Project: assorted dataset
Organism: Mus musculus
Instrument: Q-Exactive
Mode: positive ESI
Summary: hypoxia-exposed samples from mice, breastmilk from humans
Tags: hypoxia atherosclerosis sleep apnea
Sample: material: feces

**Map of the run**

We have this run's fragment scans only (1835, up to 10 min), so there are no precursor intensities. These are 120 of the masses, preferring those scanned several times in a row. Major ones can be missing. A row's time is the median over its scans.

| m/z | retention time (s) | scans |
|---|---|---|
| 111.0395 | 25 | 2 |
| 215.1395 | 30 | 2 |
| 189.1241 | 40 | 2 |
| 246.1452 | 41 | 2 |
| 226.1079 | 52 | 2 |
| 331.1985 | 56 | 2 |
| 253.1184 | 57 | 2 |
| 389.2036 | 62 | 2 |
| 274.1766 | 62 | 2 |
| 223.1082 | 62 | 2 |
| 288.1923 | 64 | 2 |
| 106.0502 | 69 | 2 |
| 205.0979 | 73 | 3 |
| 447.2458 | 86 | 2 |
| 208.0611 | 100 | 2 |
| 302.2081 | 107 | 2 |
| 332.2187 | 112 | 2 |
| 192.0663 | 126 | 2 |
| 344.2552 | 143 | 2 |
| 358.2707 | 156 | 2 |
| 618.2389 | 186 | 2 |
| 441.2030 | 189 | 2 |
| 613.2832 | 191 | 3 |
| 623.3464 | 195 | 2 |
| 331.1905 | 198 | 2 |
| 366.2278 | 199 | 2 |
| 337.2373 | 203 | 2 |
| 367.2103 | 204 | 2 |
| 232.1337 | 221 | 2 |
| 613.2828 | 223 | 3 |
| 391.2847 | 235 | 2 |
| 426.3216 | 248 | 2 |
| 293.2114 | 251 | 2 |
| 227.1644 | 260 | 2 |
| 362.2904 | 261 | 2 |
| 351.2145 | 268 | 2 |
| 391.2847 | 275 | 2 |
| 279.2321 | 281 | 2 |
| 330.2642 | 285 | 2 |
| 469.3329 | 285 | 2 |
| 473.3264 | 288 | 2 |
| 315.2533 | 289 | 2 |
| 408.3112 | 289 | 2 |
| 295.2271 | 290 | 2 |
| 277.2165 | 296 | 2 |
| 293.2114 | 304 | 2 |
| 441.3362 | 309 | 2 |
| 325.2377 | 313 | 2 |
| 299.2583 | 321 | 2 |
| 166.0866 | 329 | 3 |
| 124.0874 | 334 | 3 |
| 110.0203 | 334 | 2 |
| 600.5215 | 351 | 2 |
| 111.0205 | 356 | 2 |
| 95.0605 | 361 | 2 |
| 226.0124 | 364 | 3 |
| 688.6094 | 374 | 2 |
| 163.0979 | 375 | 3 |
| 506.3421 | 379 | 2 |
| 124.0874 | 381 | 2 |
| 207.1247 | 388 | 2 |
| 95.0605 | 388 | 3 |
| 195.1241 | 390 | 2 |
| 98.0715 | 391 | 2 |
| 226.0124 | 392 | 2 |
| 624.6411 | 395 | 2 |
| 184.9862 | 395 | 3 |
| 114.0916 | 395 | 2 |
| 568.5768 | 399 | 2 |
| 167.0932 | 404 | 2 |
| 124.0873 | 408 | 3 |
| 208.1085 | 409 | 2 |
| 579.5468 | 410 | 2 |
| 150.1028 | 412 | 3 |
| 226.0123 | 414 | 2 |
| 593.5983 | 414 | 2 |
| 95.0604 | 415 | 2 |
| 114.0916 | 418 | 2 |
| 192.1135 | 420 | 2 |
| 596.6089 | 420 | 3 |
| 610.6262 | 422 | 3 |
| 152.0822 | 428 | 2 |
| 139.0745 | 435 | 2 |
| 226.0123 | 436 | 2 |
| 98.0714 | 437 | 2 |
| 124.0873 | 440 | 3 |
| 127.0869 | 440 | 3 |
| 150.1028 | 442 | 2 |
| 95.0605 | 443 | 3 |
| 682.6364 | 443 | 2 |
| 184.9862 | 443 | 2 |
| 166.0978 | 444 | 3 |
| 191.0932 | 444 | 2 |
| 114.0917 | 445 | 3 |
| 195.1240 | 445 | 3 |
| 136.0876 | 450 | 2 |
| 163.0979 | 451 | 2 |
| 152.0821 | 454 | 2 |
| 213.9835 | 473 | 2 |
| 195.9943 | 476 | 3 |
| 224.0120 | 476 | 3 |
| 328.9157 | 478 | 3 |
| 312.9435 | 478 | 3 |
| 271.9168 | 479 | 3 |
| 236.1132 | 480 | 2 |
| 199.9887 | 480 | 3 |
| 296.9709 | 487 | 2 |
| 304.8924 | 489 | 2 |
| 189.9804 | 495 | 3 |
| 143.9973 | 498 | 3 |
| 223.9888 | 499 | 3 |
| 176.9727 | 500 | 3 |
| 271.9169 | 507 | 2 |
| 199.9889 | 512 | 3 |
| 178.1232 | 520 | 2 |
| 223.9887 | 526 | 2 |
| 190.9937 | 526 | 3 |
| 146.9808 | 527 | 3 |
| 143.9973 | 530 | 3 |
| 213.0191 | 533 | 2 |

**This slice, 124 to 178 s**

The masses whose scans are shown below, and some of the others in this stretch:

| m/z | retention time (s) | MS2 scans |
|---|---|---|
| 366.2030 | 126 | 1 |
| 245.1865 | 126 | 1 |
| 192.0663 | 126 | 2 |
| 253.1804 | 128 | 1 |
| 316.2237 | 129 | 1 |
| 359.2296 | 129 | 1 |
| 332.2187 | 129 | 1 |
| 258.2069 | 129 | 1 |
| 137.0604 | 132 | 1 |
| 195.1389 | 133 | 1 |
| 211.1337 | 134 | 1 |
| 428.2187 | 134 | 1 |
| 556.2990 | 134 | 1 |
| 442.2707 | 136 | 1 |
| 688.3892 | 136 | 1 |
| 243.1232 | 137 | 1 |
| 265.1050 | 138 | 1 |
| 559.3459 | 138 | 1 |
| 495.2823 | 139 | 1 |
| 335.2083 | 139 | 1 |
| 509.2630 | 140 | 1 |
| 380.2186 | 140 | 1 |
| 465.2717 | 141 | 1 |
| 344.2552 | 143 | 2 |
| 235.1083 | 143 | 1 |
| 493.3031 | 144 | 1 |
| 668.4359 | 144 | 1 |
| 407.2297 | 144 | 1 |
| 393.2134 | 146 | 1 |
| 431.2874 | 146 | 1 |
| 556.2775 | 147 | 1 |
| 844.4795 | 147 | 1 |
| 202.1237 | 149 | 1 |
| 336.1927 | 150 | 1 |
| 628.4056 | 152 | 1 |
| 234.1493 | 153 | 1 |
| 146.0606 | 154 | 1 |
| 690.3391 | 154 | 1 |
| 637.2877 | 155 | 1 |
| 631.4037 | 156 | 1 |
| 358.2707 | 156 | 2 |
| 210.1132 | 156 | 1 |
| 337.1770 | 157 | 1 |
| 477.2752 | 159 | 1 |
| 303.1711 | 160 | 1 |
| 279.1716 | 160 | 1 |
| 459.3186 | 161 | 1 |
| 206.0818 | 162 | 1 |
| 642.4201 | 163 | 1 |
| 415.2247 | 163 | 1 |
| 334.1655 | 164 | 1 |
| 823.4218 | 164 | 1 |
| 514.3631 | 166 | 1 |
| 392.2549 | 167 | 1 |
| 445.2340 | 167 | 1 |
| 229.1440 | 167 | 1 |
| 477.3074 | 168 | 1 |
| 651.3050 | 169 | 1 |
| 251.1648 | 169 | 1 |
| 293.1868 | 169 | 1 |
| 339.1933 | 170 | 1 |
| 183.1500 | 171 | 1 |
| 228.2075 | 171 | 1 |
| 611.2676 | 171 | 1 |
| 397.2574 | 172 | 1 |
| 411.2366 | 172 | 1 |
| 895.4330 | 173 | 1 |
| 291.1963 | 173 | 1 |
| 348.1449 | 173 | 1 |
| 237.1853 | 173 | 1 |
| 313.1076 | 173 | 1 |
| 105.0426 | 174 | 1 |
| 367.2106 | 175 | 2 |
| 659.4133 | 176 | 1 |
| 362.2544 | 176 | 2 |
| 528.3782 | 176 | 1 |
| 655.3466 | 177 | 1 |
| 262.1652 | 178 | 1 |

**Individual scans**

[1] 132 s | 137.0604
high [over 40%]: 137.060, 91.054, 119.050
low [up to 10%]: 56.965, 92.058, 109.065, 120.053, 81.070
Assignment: Likely formula C8H8O2 ([M+H]+, ion C8H9O2+). Confidence 0.91.
Chance of each structure for C8H8O2 [M+H]+:
- Phenylacetic acid, O=C(O)Cc1ccccc1, p=21%
- 2'-Hydroxyacetophenone, CC(=O)c1ccccc1O, p=9%
- 3,4-Dihydroxystyrene, C=Cc1ccc(O)c(O)c1, p=3%
- other, p=67%

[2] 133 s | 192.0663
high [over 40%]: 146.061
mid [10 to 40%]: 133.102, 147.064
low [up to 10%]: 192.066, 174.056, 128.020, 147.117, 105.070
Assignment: Likely formula C10H9NO3 ([M+H]+, ion C10H10NO3+). Confidence 0.99.
Chance of each structure for C10H9NO3 [M+H]+:
- 5-hydroxyindole-3-acetic acid, O=C(O)Cc1c[nH]c2ccc(O)cc12, p=43%
- (2-oxo-2,3-dihydro-1H-indol-3-yl)acetic acid, O=C(O)CC1C(O)=Nc2ccccc21, p=12%
- other, p=45%

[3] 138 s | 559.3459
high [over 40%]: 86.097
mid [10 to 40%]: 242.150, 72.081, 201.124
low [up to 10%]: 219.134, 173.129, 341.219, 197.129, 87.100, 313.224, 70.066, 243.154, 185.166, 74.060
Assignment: Likely formula C25H46N6O8 ([M+H]+, ion C25H47N6O8+). Confidence 0.98. Likely class: Carboxylic acids and derivatives.

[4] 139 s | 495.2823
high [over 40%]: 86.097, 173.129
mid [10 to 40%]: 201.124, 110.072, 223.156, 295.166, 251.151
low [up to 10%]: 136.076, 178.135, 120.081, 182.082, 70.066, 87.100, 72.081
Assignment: Likely formula C24H38N4O7 ([M+H]+, ion C24H39N4O7+). Confidence 0.99. Likely class: Polypeptides.
Chance of each structure for C24H38N4O7 [M+H]+:
- CCC(C)C(NC(=O)C(N)CO)C(=O)NC(C(=O)NC(Cc1ccc(O)cc1)C(=O)O)C(C)CC (in silico), p=6%
- CCC(C)C(NC(=O)C(N)CO)C(=O)NC(CC(C)C)C(=O)NC(Cc1ccc(O)cc1)C(=O)O (in silico), p=4%
- other, p=90%

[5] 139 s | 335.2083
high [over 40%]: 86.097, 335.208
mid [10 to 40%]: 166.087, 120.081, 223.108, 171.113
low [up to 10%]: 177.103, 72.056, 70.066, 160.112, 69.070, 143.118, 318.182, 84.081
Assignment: Tentative composition C17H27N4O3+. Confidence 0.66.

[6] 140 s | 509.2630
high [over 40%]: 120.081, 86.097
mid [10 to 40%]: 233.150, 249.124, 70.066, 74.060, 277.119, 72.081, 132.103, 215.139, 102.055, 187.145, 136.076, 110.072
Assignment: Likely formula C24H36N4O8 ([M+H]+, ion C24H37N4O8+). Confidence 0.95.

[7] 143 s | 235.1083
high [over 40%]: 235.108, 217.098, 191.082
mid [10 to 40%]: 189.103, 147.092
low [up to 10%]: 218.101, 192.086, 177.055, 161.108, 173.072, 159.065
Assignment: Composition C12H15N2O3+; not identified further. Confidence 1.00.

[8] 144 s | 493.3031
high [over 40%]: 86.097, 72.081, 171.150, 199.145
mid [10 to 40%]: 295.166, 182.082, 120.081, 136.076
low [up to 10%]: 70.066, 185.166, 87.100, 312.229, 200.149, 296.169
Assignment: Likely formula C25H40N4O6 ([M+H]+, ion C25H41N4O6+). Confidence 1.00. Likely class: Polypeptides.
Chance of each structure for C25H40N4O6 [M+H]+:
- CCC(C)C(NC(=O)C(NC(=O)C(N)C(C)C)C(C)C)C(=O)NC(Cc1ccc(O)cc1)C(=O)O (in silico), p=13%
- CC(C)CC(NC(=O)C(NC(=O)C(N)C(C)C)C(C)C)C(=O)NC(Cc1ccc(O)cc1)C(=O)O (in silico), p=4%
- other, p=83%

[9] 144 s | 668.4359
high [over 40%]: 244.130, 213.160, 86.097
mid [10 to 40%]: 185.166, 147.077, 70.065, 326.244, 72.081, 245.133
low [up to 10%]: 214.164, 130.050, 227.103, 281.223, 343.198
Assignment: Likely formula C32H57N7O8 ([M+H]+, ion C32H58N7O8+). Confidence 0.93.

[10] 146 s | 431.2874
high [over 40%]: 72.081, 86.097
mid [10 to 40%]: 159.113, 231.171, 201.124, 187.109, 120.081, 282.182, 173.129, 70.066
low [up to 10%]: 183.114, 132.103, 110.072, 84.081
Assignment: Likely formula C20H38N4O6 ([M+H]+, ion C20H39N4O6+). Confidence 0.96.

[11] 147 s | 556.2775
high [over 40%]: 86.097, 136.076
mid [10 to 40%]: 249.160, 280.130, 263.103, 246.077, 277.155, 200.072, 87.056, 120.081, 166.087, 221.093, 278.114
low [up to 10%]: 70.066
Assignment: Likely formula C28H37N5O7 ([M+H]+, ion C28H38N5O7+). Confidence 0.98. Likely class: Polypeptides.
Chance of each structure for C28H37N5O7 [M+H]+:
- CCC(C)C(N)C(=O)NC(Cc1ccc(O)cc1)C(=O)NC(CC(N)=O)C(=O)NC(Cc1ccccc1)C(=O)O (in silico), p=12%
- other, p=88%

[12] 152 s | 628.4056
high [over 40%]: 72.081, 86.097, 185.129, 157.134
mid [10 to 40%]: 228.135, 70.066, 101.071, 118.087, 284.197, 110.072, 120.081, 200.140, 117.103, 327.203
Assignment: Likely formula C29H53N7O8 ([M+H]+, ion C29H54N7O8+). Confidence 0.98. Likely class: Carboxylic acids and derivatives.

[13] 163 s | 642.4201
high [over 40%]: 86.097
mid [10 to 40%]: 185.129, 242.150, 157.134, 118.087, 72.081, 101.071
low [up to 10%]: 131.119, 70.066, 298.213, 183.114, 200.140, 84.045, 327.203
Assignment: Likely formula C30H55N7O8 ([M+H]+, ion C30H56N7O8+). Confidence 0.96. Likely class: Carboxylic acids and derivatives.

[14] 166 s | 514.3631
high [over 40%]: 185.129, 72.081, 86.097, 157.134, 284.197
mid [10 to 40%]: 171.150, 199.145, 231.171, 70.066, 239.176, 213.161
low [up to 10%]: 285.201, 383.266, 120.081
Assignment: Likely formula C25H47N5O6 ([M+H]+, ion C25H48N5O6+). Confidence 0.98.

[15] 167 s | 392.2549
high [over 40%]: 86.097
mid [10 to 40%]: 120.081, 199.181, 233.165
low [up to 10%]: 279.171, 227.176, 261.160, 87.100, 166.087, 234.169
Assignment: Likely formula C21H33N3O4 ([M+H]+, ion C21H34N3O4+). Confidence 0.98. Likely class: Polypeptides.
Chance of each structure for C21H33N3O4 [M+H]+:
- Leu-Leu-Phe, CC(C)CC(N)C(=O)NC(CC(C)C)C(=O)NC(Cc1ccccc1)C(=O)O, p=14%
- Ile-Leu-Phe, CCC(C)C(N)C(=O)NC(CC(C)C)C(=O)NC(Cc1ccccc1)C(=O)O, p=5%
- Ile-Ile-Phe, CCC(C)C(N)C(=O)NC(C(=O)NC(Cc1ccccc1)C(=O)O)C(C)CC, p=4%
- Leu-Ile-Phe, CCC(C)C(NC(=O)C(N)CC(C)C)C(=O)NC(Cc1ccccc1)C(=O)O, p=3%
- other, p=74%

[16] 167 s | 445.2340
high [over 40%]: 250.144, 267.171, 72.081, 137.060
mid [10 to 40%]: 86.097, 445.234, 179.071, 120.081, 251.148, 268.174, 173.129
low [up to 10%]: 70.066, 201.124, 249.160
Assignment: [M+H]+ of C24H32N2O6; best candidate, uncertain: JBIR-94, COc1cc(CCC(=O)NCCCCNC(=O)CCc2ccc(O)c(OC)c2)ccc1O. Confidence 0.62. Likely class: Phenols.
Chance of each structure for C24H32N2O6 [M+H]+:
- JBIR-94, COc1cc(CCC(=O)NCCCCNC(=O)CCc2ccc(O)c(OC)c2)ccc1O, p=62%
- COc1ccc(CCC(=O)NCCCCNC(=O)CCc2ccc(OC)c(O)c2)cc1O (in silico), p=3%
- other, p=35%

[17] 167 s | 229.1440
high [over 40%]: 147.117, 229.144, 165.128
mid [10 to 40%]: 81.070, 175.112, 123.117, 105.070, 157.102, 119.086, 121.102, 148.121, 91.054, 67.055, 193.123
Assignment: Probably FA 12:2;O2, C12H20O4, as [M+H]+. Confidence 0.77.

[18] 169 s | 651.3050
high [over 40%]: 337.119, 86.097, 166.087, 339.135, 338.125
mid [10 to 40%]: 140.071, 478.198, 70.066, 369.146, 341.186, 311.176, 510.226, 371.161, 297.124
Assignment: Likely formula C34H42N4O9 ([M+H]+, ion C34H43N4O9+). Confidence 0.84.

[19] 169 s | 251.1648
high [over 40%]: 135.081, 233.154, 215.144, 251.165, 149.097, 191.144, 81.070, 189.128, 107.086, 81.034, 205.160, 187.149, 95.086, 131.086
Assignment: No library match. No confident formula. Neutral losses: H2O to 233.154, 2 H2O to 215.144, CH2O2 to 205.160, C2H4O2 to 191.144. Small ions: 149.097 C10H13O+, 135.081 C9H11O+, 107.086 C8H11+, 81.070 C6H9+, 81.034 C5H5O+.

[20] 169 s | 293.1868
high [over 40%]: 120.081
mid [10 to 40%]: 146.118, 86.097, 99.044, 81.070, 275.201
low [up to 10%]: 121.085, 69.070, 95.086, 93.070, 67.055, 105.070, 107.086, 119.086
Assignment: Likely formula C16H24N2O3 ([M+H]+, ion C16H25N2O3+). Confidence 0.95. Likely class: Carboxylic acids and derivatives.
Chance of each structure for C16H24N2O3 [M+H]+:
- COC(=O)C(CC(C)C)NC(=O)C(N)Cc1ccccc1, p=20%
- other, p=80%

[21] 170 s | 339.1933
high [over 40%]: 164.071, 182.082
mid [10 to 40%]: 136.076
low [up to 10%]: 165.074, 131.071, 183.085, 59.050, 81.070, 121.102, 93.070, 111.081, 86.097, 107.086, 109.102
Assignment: Composition C20H28NaO3+; not identified further. This ion alone may not settle the call. Much of the strong signal is not assigned to this ion.

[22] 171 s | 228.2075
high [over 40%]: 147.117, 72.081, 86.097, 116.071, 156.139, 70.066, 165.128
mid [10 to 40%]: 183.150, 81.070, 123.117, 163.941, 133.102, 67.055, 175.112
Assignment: Tentative composition C12H26N3O+. This spectrum alone may not be enough to confirm it. Confidence 0.80.

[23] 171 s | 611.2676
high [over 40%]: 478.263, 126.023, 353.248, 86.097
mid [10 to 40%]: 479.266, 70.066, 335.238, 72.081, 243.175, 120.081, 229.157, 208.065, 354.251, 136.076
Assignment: Likely formula C26H43NO10S2 ([M+NH4]+, ion C26H47N2O10S2+). Confidence 0.91. Likely class: Steroids and steroid derivatives.
Chance of each structure for C26H43NO10S2 [M+NH4]+:
- Taurocholenate sulfate, CC(C=CC(=O)NCCS(=O)(=O)O)C1CCC2C3C(O)CC4CC(OS(=O)(=O)O)CCC4(C)C3CC(O)C12C, p=10%
- CC(CCC(=O)NCCS(=O)(=O)O)C1CCC2C3C(OS(=O)(=O)O)CC4CC(=O)CCC4(C)C3CC(O)C12C (in silico), p=7%
- CC(CCC(=O)NCCS(=O)(=O)O)C1CCC2C3C(O)CC4CC(=O)CCC4(C)C3CC(OS(=O)(=O)O)C12C (in silico), p=4%
- other, p=79%

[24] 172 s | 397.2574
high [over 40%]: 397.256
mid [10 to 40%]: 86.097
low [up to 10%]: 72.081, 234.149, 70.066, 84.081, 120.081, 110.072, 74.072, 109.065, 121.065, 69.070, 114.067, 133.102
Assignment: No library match. Tentative formulas, best first: C18H33N6O4+, score 0.33. Small ions: 120.081 C8H10N+, 86.097 C5H12N+, 84.081 C5H10N+, 72.081 C4H10N+, 70.066 C4H8N+. Often a marker: 120.081 (phenylalanine immonium), 86.097 (leucine or isoleucine immonium), 84.081 (lysine or pipecolate immonium); isomers are possible.

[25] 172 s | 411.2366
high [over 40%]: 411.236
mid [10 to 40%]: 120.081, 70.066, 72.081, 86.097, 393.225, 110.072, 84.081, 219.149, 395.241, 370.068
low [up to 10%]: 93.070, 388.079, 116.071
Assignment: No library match. Tentative formulas, best first: C18H31N6O5+, score 0.41. Small ions: 120.081 C8H10N+, 110.072 C5H8N3+, 86.097 C5H12N+, 72.081 C4H10N+, 70.066 C4H8N+. Often a marker: 120.081 (phenylalanine immonium), 110.072 (histidine immonium), 86.097 (leucine or isoleucine immonium); isomers are possible.

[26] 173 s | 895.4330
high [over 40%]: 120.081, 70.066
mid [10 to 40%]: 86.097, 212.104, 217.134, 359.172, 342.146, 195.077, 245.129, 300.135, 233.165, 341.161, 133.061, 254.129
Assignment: Likely formula C42H58N10O12 ([M+H]+, ion C42H59N10O12+). Confidence 0.80.

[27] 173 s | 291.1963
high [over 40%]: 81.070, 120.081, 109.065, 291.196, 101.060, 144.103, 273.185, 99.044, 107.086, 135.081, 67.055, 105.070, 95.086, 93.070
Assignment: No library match. No confident formula. Neutral losses: H2O to 273.185. Small ions: 109.065 C7H9O+, 107.086 C8H11+, 101.060 C5H9O2+, 99.044 C5H7O2+, 81.070 C6H9+.

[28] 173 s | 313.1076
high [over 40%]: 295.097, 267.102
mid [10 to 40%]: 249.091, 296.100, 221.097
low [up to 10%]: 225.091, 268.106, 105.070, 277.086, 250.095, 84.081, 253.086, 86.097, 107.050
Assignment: Likely formula C18H16O5 ([M+H]+, ion C18H17O5+). Confidence 0.85.

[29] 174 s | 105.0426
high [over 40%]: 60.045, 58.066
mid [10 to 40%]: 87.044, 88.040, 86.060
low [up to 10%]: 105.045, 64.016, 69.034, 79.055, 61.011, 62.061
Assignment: Composition C4H6N2Na+; not identified further. This ion alone may not settle the call. Much of the strong signal is not assigned to this ion.

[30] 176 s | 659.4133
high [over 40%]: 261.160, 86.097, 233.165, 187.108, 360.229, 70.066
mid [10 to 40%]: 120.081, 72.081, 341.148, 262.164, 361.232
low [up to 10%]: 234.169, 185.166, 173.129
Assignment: Likely formula C34H54N6O7 ([M+H]+, ion C34H55N6O7+). Confidence 0.97.

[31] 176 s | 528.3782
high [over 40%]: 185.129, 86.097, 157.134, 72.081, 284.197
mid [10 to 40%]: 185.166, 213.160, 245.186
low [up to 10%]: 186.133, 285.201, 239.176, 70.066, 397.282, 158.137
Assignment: Likely formula C26H49N5O6 ([M+H]+, ion C26H50N5O6+). Confidence 0.99. Likely class: Carboxylic acids and derivatives.

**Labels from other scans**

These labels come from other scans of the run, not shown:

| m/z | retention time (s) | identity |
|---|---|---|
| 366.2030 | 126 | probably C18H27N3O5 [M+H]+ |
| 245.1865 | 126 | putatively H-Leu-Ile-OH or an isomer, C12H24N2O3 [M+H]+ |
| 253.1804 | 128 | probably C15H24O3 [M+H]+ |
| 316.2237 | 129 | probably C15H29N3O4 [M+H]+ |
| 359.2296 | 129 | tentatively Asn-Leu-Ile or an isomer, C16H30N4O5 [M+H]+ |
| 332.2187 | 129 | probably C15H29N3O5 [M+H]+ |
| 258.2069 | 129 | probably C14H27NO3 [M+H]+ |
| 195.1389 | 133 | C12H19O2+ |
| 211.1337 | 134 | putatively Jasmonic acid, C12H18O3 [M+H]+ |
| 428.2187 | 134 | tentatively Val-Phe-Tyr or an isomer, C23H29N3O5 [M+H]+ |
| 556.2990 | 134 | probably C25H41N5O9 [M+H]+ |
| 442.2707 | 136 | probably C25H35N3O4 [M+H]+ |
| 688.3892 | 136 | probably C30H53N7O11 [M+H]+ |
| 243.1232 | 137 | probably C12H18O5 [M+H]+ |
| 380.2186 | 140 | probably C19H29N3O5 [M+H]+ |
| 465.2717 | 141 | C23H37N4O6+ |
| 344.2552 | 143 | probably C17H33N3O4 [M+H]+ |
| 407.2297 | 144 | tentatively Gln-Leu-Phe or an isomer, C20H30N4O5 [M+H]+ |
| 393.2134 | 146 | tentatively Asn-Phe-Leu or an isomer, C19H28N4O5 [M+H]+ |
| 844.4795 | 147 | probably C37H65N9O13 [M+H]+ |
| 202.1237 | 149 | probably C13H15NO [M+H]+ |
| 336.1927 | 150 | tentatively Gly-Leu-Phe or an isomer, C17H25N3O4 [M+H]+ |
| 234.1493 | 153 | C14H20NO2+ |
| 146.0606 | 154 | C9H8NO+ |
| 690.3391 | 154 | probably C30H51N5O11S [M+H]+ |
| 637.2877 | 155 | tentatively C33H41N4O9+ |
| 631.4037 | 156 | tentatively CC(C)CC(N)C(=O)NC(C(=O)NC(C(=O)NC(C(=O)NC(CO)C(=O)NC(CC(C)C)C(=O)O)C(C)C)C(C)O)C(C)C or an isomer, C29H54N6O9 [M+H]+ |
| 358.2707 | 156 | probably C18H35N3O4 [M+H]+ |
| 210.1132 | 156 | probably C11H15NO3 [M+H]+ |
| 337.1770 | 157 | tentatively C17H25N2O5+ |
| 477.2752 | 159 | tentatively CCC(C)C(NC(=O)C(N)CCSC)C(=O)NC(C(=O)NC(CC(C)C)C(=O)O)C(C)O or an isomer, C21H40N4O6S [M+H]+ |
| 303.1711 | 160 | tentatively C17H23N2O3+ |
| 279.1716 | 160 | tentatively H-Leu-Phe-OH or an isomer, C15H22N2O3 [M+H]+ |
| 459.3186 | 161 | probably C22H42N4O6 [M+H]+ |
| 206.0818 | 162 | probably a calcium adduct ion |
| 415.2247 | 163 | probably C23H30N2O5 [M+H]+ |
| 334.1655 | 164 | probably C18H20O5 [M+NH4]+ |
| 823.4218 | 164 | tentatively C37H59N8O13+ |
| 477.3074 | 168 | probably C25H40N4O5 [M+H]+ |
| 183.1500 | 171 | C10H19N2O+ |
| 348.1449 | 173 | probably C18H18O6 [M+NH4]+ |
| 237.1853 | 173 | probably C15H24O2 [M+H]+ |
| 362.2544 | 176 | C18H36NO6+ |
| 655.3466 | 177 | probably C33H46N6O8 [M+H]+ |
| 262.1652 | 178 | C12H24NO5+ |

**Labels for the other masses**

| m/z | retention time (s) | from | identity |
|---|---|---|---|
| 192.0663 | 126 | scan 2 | probably C10H9NO3 [M+H]+ |
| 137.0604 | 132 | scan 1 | probably C8H8O2 [M+H]+ |
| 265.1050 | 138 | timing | probably [M+Na]+ of the molecule that gives 243.1232 (C12H18O5) |
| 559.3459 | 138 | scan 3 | probably C25H46N6O8 [M+H]+ |
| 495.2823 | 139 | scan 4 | probably C24H38N4O7 [M+H]+ |
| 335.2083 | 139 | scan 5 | tentatively C17H27N4O3+ |
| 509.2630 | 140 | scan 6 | probably C24H36N4O8 [M+H]+ |
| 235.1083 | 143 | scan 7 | C12H15N2O3+ |
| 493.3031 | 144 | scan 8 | probably C25H40N4O6 [M+H]+ |
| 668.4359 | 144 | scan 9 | probably C32H57N7O8 [M+H]+ |
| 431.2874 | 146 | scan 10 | probably C20H38N4O6 [M+H]+ |
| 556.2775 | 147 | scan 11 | probably C28H37N5O7 [M+H]+ |
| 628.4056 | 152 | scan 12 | probably C29H53N7O8 [M+H]+ |
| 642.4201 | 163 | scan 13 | probably C30H55N7O8 [M+H]+ |
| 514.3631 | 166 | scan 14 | probably C25H47N5O6 [M+H]+ |
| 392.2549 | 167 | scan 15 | probably C21H33N3O4 [M+H]+ |
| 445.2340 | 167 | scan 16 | tentatively JBIR-94, C24H32N2O6 [M+H]+ |
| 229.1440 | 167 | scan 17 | likely FA 12:2;O2, C12H20O4 [M+H]+ |
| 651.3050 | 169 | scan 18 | probably C34H42N4O9 [M+H]+ |
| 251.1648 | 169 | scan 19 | unassigned |
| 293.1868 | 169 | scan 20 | probably C16H24N2O3 [M+H]+ |
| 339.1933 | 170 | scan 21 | probably C20H28NaO3+ (the spectrum may be mixed) |
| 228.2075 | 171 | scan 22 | tentatively C12H26N3O+ |
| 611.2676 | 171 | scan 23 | probably C26H43NO10S2 [M+NH4]+ |
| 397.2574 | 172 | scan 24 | unassigned |
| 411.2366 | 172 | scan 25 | unassigned |
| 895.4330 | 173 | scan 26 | probably C42H58N10O12 [M+H]+ |
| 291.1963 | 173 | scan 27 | unassigned |
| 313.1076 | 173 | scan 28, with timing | probably [M+H-H2O]+ of the molecule that gives 348.1449 (C18H18O6) |
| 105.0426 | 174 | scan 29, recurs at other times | probably C4H6N2Na+ (the spectrum may be mixed) (perhaps background, or a peak's tail) |
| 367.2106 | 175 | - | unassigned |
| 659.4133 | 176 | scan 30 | probably C34H54N6O7 [M+H]+ |
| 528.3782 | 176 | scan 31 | probably C26H49N5O6 [M+H]+ |

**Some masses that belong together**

- At 137 s, 2 masses probably come from one molecule, C12H18O5: 243.1232 [M+H]+ and 265.1050 [M+Na]+.
- At 173 s, 2 masses probably come from one molecule, C18H18O6: 348.1449 [M+NH4]+ and 313.1076 [M+H-H2O]+.